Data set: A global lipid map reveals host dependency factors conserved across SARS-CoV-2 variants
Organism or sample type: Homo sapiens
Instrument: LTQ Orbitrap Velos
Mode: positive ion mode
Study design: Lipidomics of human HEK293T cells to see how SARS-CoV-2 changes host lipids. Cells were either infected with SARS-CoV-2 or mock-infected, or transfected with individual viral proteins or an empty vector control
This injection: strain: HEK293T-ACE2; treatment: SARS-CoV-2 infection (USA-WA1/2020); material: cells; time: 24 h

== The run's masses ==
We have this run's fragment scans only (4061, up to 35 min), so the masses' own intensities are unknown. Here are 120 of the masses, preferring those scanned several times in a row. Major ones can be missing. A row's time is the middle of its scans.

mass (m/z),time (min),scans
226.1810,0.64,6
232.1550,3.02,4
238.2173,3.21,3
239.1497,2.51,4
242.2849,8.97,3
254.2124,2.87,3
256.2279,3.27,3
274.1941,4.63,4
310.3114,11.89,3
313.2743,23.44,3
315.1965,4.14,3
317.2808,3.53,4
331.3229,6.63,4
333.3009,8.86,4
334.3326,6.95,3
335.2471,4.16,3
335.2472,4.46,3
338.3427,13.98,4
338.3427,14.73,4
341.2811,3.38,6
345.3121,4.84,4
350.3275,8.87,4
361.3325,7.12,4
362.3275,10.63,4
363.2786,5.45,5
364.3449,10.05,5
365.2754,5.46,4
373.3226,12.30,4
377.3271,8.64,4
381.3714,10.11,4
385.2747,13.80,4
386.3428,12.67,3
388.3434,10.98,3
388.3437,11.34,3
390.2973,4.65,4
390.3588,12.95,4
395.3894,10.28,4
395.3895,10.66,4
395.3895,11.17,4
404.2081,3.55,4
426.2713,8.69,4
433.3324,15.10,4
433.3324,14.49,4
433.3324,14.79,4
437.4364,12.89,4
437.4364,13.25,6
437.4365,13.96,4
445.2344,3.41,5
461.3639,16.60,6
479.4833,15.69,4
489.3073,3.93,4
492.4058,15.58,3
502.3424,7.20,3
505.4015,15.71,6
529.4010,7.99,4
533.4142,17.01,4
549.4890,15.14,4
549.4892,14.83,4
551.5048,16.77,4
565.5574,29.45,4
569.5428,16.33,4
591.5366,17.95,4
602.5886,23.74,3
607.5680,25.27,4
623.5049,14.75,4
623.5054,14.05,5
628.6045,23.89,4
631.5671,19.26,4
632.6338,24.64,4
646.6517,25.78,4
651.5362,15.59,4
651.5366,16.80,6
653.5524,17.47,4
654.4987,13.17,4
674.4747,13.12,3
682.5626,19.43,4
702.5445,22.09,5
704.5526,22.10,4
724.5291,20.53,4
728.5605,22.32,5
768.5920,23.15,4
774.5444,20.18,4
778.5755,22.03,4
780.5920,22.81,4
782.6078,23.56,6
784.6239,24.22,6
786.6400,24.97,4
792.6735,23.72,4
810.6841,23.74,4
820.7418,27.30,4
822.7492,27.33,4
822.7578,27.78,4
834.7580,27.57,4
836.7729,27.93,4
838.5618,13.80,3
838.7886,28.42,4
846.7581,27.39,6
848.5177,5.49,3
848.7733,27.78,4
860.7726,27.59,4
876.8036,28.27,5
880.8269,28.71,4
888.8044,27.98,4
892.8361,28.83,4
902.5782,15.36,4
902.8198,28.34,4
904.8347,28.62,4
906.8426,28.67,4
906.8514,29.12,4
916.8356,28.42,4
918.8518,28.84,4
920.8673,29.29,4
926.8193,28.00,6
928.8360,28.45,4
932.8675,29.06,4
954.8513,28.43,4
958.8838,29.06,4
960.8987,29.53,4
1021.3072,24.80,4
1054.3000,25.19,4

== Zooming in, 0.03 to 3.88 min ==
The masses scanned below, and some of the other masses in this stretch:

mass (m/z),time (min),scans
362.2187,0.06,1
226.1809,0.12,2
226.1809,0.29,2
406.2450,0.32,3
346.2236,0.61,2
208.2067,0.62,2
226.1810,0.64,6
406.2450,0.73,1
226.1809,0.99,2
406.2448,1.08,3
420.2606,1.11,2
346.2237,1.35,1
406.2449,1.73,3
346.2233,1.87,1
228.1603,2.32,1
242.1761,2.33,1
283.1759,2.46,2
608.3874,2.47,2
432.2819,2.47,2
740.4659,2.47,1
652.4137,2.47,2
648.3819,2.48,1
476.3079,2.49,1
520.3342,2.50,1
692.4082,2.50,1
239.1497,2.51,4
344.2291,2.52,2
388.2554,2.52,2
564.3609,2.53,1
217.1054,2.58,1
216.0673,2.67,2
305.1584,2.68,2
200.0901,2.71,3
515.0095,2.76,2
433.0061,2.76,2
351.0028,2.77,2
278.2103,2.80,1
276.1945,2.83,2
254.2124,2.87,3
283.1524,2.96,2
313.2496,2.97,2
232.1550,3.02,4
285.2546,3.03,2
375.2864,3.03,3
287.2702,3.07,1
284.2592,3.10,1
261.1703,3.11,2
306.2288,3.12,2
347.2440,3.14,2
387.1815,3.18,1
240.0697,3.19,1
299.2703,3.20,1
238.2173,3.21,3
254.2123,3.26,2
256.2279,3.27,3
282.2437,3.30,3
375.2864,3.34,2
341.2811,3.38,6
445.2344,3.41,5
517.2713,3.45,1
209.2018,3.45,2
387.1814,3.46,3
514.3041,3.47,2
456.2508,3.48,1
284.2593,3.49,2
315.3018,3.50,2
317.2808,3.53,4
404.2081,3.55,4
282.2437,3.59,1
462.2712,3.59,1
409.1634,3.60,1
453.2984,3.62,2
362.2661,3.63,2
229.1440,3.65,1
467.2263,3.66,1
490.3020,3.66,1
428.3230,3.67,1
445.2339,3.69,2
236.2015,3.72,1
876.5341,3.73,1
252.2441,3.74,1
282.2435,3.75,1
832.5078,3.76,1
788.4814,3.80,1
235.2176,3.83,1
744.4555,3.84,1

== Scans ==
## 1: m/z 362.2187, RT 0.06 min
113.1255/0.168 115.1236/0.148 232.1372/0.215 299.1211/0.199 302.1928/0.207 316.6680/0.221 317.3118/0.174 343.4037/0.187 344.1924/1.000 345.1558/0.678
Small ions: 115.1236 C6H15N2+. Formula: undetermined. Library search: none.

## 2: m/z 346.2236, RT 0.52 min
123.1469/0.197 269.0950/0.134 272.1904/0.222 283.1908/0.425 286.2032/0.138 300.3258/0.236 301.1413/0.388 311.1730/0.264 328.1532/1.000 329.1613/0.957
Precursor loses C2H4O2 to 286.2032. Formula: undetermined. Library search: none.

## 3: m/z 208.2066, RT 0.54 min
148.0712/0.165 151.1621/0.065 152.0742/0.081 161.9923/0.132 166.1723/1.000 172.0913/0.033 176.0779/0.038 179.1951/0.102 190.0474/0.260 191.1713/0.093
Ion formula C14H26N+; adduct and structure open.

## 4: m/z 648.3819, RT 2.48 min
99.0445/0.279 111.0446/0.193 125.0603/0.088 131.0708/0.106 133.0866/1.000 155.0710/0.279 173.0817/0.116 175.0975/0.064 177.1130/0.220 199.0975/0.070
Likely formula C28H54O15 ([M+NH4]+, ion C28H58NO15+).
Assigned peaks:
m/z 199.0975 C10H15O4+
m/z 177.1130 C8H17O4+
m/z 175.0975 C8H15O4+
m/z 173.0817 C8H13O4+
m/z 155.0710 C8H11O3+
m/z 133.0866 C6H13O3+
m/z 131.0708 C6H11O3+
m/z 125.0603 C7H9O2+
m/z 111.0446 C6H7O2+
m/z 99.0445 C5H7O2+

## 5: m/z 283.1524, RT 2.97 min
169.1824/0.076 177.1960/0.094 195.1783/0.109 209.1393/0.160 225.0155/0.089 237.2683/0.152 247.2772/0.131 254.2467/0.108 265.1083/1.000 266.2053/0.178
Tentative composition C13H24NaO5+. This ion alone may not settle the call. Much of the strong signal is not assigned to this ion.

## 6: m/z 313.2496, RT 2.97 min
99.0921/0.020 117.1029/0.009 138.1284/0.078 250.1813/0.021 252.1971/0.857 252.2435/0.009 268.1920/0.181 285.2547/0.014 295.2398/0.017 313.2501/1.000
Ion C17H33N2O3+; neutral C17H32N2O3, RDBE 3; structure open.
Assigned peaks:
m/z 313.2501 precursor
m/z 268.1920 C15H26NO3+ (loss of C2H7N)
m/z 252.1971 C15H26NO2+ (loss of C2H7NO)
m/z 138.1284 C9H16N+

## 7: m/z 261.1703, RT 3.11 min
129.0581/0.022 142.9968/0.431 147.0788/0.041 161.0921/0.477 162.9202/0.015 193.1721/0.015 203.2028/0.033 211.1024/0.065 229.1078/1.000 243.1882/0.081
Ion formula C13H25O5+; adduct and structure open. A better scan would help confirm this. Much of the strong signal is not assigned to this ion.

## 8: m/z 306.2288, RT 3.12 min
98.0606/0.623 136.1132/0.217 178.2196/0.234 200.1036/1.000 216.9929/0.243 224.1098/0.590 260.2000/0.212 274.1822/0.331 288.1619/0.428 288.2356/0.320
Small ions: 98.0606 C5H8NO+. Formula: undetermined. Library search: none.

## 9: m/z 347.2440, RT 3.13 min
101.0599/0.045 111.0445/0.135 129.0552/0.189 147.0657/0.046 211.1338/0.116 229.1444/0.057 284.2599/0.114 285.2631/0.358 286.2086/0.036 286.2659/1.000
Likely formula C18H34O6 ([M+H]+, ion C18H35O6+). Much of the strong signal is not assigned to this ion.

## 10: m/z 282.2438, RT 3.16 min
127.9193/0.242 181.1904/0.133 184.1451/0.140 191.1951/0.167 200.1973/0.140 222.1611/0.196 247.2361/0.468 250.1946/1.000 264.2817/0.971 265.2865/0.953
Ion formula C17H32NO2+; adduct and structure open. Much of the strong signal is not assigned to this ion.

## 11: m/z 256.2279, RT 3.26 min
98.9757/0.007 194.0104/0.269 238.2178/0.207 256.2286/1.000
Ion formula C15H30NO2+; adduct and structure open.

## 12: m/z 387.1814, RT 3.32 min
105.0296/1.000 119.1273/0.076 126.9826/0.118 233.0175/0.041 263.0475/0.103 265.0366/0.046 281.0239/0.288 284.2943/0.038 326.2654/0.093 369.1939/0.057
Tentative composition C22H27O6+. A better scan would help confirm this. Much of the strong signal is not assigned to this ion.

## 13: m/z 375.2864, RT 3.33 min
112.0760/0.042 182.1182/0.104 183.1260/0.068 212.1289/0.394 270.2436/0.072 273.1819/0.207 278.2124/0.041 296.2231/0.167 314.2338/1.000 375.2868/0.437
Tentative composition C19H39N2O5+. This ion alone may not settle the call.
Assigned peaks:
m/z 375.2868 precursor
m/z 314.2338 C17H32NO4+ (loss of C2H7NO)
m/z 296.2231 C17H30NO3+
m/z 278.2124 C17H28NO2+
m/z 273.1819 C13H25N2O4+
m/z 270.2436 C16H32NO2+
m/z 182.1182 C10H16NO2+
m/z 112.0760 C6H10NO+

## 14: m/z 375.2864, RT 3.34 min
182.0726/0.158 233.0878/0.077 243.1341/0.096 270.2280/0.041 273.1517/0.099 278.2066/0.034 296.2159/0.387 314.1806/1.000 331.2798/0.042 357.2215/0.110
Tentative composition C19H39N2O5+. This ion alone may not settle the call. Much of the strong signal is not assigned to this ion.

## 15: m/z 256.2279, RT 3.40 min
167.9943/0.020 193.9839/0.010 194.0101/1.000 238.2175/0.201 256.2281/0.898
Ion formula C15H30NO2+; adduct and structure open. A better scan would help confirm this.

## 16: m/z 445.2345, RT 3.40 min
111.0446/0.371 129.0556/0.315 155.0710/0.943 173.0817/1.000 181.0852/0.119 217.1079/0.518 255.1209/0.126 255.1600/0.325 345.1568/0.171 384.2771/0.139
Small ions: 173.0817 C8H13O4+, 155.0710 C8H11O3+, 129.0556 C6H9O3+, 111.0446 C6H7O2+. Formula: undetermined. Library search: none.

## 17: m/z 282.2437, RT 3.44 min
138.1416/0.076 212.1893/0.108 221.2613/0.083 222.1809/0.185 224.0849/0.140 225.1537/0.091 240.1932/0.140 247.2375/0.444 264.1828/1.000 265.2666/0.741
Tentative composition C17H32NO2+. Much of the strong signal is not assigned to this ion.

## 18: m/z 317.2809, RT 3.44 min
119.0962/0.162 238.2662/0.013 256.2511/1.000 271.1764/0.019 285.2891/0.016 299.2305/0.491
Likely formula C17H36N2O3 ([M+H]+, ion C17H37N2O3+). A better scan would help confirm this.
Structure candidates for C17H36N2O3 [M+H]+, most likely first:
O=C(CCCCCCCCCCCO)NCCCNCCO (in silico) (0.06)
CCCCCCCCCC(O)CC(=O)NCCCNCCO (in silico) (0.06)
none of these (0.88)

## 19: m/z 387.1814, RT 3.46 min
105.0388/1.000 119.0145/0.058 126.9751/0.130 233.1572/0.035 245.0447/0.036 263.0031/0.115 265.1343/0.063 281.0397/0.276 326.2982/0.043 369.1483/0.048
Tentative composition C22H27O6+. Much of the strong signal is not assigned to this ion.

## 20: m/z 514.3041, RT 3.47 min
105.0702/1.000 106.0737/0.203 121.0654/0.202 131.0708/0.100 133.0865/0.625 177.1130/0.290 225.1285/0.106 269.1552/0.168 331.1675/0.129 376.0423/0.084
Small ions: 133.0865 C6H13O3+, 131.0708 C6H11O3+, 121.0654 C8H9O+, 105.0702 C8H9+. Formula: undetermined. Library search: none.

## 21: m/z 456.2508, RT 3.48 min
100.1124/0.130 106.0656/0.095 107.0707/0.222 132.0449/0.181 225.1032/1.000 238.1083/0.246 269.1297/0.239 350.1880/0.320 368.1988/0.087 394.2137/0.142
Likely formula C25H33N3O5 ([M+H]+, ion C25H34N3O5+). Class: Benzene and substituted derivatives.
Assigned peaks:
m/z 394.2137 C23H28N3O3+ (loss of C2H6O2)
m/z 368.1988 C21H26N3O3+ (loss of C4H8O2)
m/z 350.1880 C21H24N3O2+
m/z 269.1297 C16H17N2O2+
m/z 238.1083 C12H16NO4+
m/z 225.1032 C14H13N2O+
m/z 132.0449 C8H6NO+
m/z 107.0707 C4H11O3+
m/z 106.0656 C7H8N+
m/z 100.1124 C6H14N+
Structure candidates for C25H33N3O5 [M+H]+, most likely first:
O=C(Nc1ccc(Cc2ccc(NC(=O)OCCOCCO)cc2)cc1)NC1CCCCC1 (in silico) (0.13)
none of these (0.87)

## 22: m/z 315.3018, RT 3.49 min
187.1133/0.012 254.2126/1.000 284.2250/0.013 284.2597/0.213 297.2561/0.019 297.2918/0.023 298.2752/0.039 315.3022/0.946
Precursor loses CH5N to 284.2597. Formula candidates: C18H39N2O2+ 0.46. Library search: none.

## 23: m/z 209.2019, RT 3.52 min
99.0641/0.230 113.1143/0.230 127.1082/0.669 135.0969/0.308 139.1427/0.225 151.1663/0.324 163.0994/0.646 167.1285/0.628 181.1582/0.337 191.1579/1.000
Tentative composition C13H25N2+. A better scan would help confirm this. Much of the strong signal is not assigned to this ion.

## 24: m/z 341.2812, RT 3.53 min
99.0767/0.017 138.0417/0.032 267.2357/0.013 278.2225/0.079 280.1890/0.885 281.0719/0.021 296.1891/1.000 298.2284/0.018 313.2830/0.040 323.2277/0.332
Tentative composition C19H37N2O3+. A better scan would help confirm this. Much of the strong signal is not assigned to this ion.

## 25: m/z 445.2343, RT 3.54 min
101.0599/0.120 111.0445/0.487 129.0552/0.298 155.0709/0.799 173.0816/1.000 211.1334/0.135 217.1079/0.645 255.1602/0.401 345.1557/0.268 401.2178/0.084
Small ions: 155.0709 C8H11O3+, 129.0552 C6H9O3+, 111.0445 C6H7O2+, 101.0599 C5H9O2+. Formula candidates: C24H33N2O6+ 0.49. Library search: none.

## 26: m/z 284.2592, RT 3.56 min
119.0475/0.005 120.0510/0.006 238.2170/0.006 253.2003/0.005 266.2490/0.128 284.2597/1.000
Ion formula C17H34NO2+; adduct and structure open.
Assigned peaks:
m/z 284.2597 precursor
m/z 266.2490 C17H32NO+ (loss of H2O)
m/z 238.2170 C15H28NO+ (loss of C2H6O)

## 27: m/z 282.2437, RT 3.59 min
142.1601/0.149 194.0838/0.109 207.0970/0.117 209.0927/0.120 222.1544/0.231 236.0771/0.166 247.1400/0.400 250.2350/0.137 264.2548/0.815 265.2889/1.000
Tentative composition C17H32NO2+. Much of the strong signal is not assigned to this ion.

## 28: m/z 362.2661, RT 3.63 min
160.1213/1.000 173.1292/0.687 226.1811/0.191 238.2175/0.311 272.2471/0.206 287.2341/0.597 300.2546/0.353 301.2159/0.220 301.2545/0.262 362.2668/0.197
Precursor loses C2H5NO2 to 287.2341. Small ions: 173.1292 C8H17N2O2+. Formula candidates: C17H36N3O5+ 0.22. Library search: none.

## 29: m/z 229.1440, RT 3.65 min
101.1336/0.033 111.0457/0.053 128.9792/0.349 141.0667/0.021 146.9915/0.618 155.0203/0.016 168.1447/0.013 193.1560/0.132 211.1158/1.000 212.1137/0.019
Ion formula C12H21O4+; adduct and structure open. A better scan would help confirm this. Much of the strong signal is not assigned to this ion.

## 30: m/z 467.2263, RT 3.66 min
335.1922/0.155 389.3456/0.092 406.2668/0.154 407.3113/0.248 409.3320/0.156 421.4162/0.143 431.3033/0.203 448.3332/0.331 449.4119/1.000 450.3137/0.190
Tentative composition C22H36NaO9+. This ion alone may not settle the call. Much of the strong signal is not assigned to this ion.

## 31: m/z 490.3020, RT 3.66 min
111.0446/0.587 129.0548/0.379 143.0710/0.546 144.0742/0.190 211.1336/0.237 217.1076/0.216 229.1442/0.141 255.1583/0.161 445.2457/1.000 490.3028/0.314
Precursor loses C2H7N to 445.2457. Formula candidates: C24H44NO9+ 0.60. If C24H44NO9+: fragment formulas: 445.2457 C22H37O9+, 229.1442 C12H21O4+, 217.1076 C10H17O5+, 211.1336 C12H19O3+, 143.0710 C7H11O3+, 129.0548 C6H9O3+, 111.0446 C6H7O2+. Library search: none.

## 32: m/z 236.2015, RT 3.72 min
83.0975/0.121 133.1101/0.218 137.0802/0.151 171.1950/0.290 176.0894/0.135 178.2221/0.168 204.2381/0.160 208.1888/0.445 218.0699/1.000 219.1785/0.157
Tentative composition C15H26NO+. Much of the strong signal is not assigned to this ion.

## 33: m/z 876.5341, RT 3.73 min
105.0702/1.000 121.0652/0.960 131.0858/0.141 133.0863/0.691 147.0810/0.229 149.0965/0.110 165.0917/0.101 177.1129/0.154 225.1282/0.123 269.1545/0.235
Likely formula C44H74O16 ([M+NH4]+, ion C44H78NO16+).
Assigned peaks:
m/z 269.1545 C18H21O2+
m/z 225.1282 C16H17O+
m/z 177.1129 C8H17O4+
m/z 165.0917 C10H13O2+
m/z 149.0965 C10H13O+
m/z 147.0810 C10H11O+
m/z 133.0863 C6H13O3+
m/z 131.0858 C10H11+
m/z 121.0652 C8H9O+
m/z 105.0702 C8H9+
Structure candidates for C44H74O16 [M+NH4]+, most likely first:
OCCOCCOCCOCCOCCOCCOCCOCCOCCOCCOCCOCCOCCOCCOCCOc1ccc(CCc2ccccc2)cc1 (in silico) (0.06)
CC(c1ccccc1)c1ccc(OCCOCCOCCOCCOCCOCCOCCOCCOCCOCCOCCOCCOCCOCCOCCO)cc1 (in silico) (0.04)
none of these (0.90)

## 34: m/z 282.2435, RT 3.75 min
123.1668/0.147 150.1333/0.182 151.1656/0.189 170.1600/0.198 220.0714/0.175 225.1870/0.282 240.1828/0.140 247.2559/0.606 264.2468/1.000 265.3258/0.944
Tentative composition C17H32NO2+. Much of the strong signal is not assigned to this ion.

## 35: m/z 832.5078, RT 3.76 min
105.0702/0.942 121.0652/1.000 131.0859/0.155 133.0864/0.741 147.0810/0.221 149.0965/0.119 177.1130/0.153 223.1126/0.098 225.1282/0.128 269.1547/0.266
Likely formula C42H70O15 ([M+NH4]+, ion C42H74NO15+).
Assigned peaks:
m/z 269.1547 C18H21O2+
m/z 225.1282 C16H17O+
m/z 223.1126 C16H15O+
m/z 177.1130 C8H17O4+
m/z 149.0965 C10H13O+
m/z 147.0810 C10H11O+
m/z 133.0864 C6H13O3+
m/z 131.0859 C10H11+
m/z 121.0652 C8H9O+
m/z 105.0702 C8H9+
Structure candidates for C42H70O15 [M+NH4]+, most likely first:
OCCOCCOCCOCCOCCOCCOCCOCCOCCOCCOCCOCCOCCOCCOc1ccc(CCc2ccccc2)cc1 (in silico) (0.13)
CC(c1ccccc1)c1ccc(OCCOCCOCCOCCOCCOCCOCCOCCOCCOCCOCCOCCOCCOCCO)cc1 (in silico) (0.04)
none of these (0.83)

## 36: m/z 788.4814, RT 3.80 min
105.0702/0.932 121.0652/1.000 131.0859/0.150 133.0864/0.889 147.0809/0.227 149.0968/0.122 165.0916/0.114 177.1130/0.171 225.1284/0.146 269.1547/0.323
Likely formula C40H66O14 ([M+NH4]+, ion C40H70NO14+).
Assigned peaks:
m/z 269.1547 C18H21O2+
m/z 225.1284 C16H17O+
m/z 177.1130 C8H17O4+
m/z 165.0916 C10H13O2+
m/z 149.0968 C10H13O+
m/z 147.0809 C10H11O+
m/z 133.0864 C6H13O3+
m/z 131.0859 C10H11+
m/z 121.0652 C8H9O+
m/z 105.0702 C8H9+

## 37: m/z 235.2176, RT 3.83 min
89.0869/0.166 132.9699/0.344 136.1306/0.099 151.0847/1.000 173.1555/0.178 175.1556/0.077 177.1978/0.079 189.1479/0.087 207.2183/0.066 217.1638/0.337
Tentative composition C15H27N2+. A better scan would help confirm this. Much of the strong signal is not assigned to this ion.

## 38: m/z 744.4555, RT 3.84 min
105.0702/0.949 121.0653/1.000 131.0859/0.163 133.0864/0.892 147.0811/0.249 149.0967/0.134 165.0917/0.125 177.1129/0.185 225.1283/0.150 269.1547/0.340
Likely formula C38H62O13 ([M+NH4]+, ion C38H66NO13+).
Assigned peaks:
m/z 269.1547 C18H21O2+
m/z 225.1283 C16H17O+
m/z 177.1129 C8H17O4+
m/z 165.0917 C10H13O2+
m/z 149.0967 C10H13O+
m/z 147.0811 C10H11O+
m/z 133.0864 C6H13O3+
m/z 131.0859 C10H11+
m/z 121.0653 C8H9O+
m/z 105.0702 C8H9+
Structure candidates for C38H62O13 [M+NH4]+, most likely first:
OCCOCCOCCOCCOCCOCCOCCOCCOCCOCCOCCOCCOc1ccc(CCc2ccccc2)cc1 (in silico) (0.09)
CC(c1ccccc1)c1ccc(OCCOCCOCCOCCOCCOCCOCCOCCOCCOCCOCCOCCO)cc1 (in silico) (0.04)
OCCOCCOCCOCCOCCOCCOCCOCCOCCOCCOCCOCCOc1ccccc1CCc1ccccc1 (in silico) (0.03)
none of these (0.84)

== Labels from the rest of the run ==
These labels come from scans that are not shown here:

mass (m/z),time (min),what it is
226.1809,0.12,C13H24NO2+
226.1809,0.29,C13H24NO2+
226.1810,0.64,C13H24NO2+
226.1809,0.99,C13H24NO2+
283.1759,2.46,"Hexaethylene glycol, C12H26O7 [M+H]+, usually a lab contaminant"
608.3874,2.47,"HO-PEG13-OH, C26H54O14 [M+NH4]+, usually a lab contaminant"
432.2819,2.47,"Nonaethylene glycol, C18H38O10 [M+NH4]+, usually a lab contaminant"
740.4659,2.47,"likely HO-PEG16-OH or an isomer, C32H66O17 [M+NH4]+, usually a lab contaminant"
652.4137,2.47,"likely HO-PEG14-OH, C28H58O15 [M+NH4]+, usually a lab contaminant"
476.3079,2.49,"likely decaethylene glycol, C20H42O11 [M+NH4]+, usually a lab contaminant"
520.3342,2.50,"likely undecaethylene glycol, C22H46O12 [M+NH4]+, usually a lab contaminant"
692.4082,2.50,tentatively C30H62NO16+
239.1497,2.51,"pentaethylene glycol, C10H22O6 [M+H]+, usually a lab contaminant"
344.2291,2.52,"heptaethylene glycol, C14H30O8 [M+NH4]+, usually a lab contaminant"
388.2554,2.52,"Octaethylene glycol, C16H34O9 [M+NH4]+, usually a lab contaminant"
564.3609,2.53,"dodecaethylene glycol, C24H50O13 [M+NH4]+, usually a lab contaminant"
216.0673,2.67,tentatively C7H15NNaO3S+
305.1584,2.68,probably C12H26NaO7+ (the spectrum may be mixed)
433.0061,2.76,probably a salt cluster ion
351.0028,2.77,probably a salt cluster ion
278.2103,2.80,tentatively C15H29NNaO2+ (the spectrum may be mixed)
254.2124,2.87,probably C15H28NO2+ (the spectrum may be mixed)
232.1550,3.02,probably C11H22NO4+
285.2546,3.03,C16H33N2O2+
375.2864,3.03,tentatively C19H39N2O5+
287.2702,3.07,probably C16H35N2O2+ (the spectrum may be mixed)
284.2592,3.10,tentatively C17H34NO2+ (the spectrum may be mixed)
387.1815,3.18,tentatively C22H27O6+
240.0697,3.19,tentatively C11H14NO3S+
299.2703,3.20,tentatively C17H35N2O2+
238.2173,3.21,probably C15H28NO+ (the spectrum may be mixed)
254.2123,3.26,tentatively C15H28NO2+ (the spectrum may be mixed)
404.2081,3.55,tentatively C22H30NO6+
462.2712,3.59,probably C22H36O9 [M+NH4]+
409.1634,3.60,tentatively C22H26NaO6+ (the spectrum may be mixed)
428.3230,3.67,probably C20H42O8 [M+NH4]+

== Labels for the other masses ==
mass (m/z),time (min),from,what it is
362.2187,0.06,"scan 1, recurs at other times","unknown (perhaps background, or a peak's tail)"
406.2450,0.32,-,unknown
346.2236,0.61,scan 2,unknown
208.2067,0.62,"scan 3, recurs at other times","C14H26N+ (perhaps background, or a peak's tail)"
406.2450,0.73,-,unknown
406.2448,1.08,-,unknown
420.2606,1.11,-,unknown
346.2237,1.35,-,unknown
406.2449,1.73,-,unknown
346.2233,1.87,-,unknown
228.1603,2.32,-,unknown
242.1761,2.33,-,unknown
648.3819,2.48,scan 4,probably C28H54O15 [M+NH4]+
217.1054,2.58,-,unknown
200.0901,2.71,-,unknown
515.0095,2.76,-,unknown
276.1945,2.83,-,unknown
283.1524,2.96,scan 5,tentatively C13H24NaO5+ (the spectrum may be mixed)
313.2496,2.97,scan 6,C17H33N2O3+
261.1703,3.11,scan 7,probably C13H25O5+ (the spectrum may be mixed)
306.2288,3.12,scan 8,unknown
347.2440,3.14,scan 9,probably C18H34O6 [M+H]+ (the spectrum may be mixed)
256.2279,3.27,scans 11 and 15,probably C15H30NO2+
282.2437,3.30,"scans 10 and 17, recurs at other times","probably C17H32NO2+ (the spectrum may be mixed) (perhaps background, or a peak's tail)"
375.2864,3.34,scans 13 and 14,tentatively C19H39N2O5+
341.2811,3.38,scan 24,tentatively C19H37N2O3+ (the spectrum may be mixed)
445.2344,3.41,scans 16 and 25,unknown
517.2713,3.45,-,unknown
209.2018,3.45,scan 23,tentatively C13H25N2+ (the spectrum may be mixed)
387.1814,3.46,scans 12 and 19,tentatively C22H27O6+ (the spectrum may be mixed)
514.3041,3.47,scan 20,unknown
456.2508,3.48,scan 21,probably C25H33N3O5 [M+H]+
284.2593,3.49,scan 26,C17H34NO2+
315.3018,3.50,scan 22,unknown
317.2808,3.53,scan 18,probably C17H36N2O3 [M+H]+
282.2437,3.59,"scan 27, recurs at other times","tentatively C17H32NO2+ (the spectrum may be mixed) (perhaps background, or a peak's tail)"
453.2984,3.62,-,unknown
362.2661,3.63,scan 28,unknown
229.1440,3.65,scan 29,probably C12H21O4+ (the spectrum may be mixed)
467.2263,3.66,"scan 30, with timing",probably [M+Na]+ of the molecule that gives 462.2712 (C22H36O9)
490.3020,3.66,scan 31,unknown
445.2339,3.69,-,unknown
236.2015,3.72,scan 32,tentatively C15H26NO+ (the spectrum may be mixed)
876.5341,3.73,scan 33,"probably C44H74O16 [M+NH4]+, in a PEG-type series, so probably a contaminant"
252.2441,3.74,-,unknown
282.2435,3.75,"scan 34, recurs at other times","tentatively C17H32NO2+ (the spectrum may be mixed) (perhaps background, or a peak's tail)"
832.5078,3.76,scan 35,"probably C42H70O15 [M+NH4]+, in a PEG-type series, so probably a contaminant"
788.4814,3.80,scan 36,"probably C40H66O14 [M+NH4]+, in a PEG-type series, so probably a contaminant"
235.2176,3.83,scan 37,tentatively C15H27N2+ (the spectrum may be mixed)
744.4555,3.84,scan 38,"probably C38H62O13 [M+NH4]+, in a PEG-type series, so probably a contaminant"

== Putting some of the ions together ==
- At 3.59 min, 2 masses probably come from one molecule, C22H36O9: 462.2712 [M+NH4]+ and 467.2263 [M+Na]+.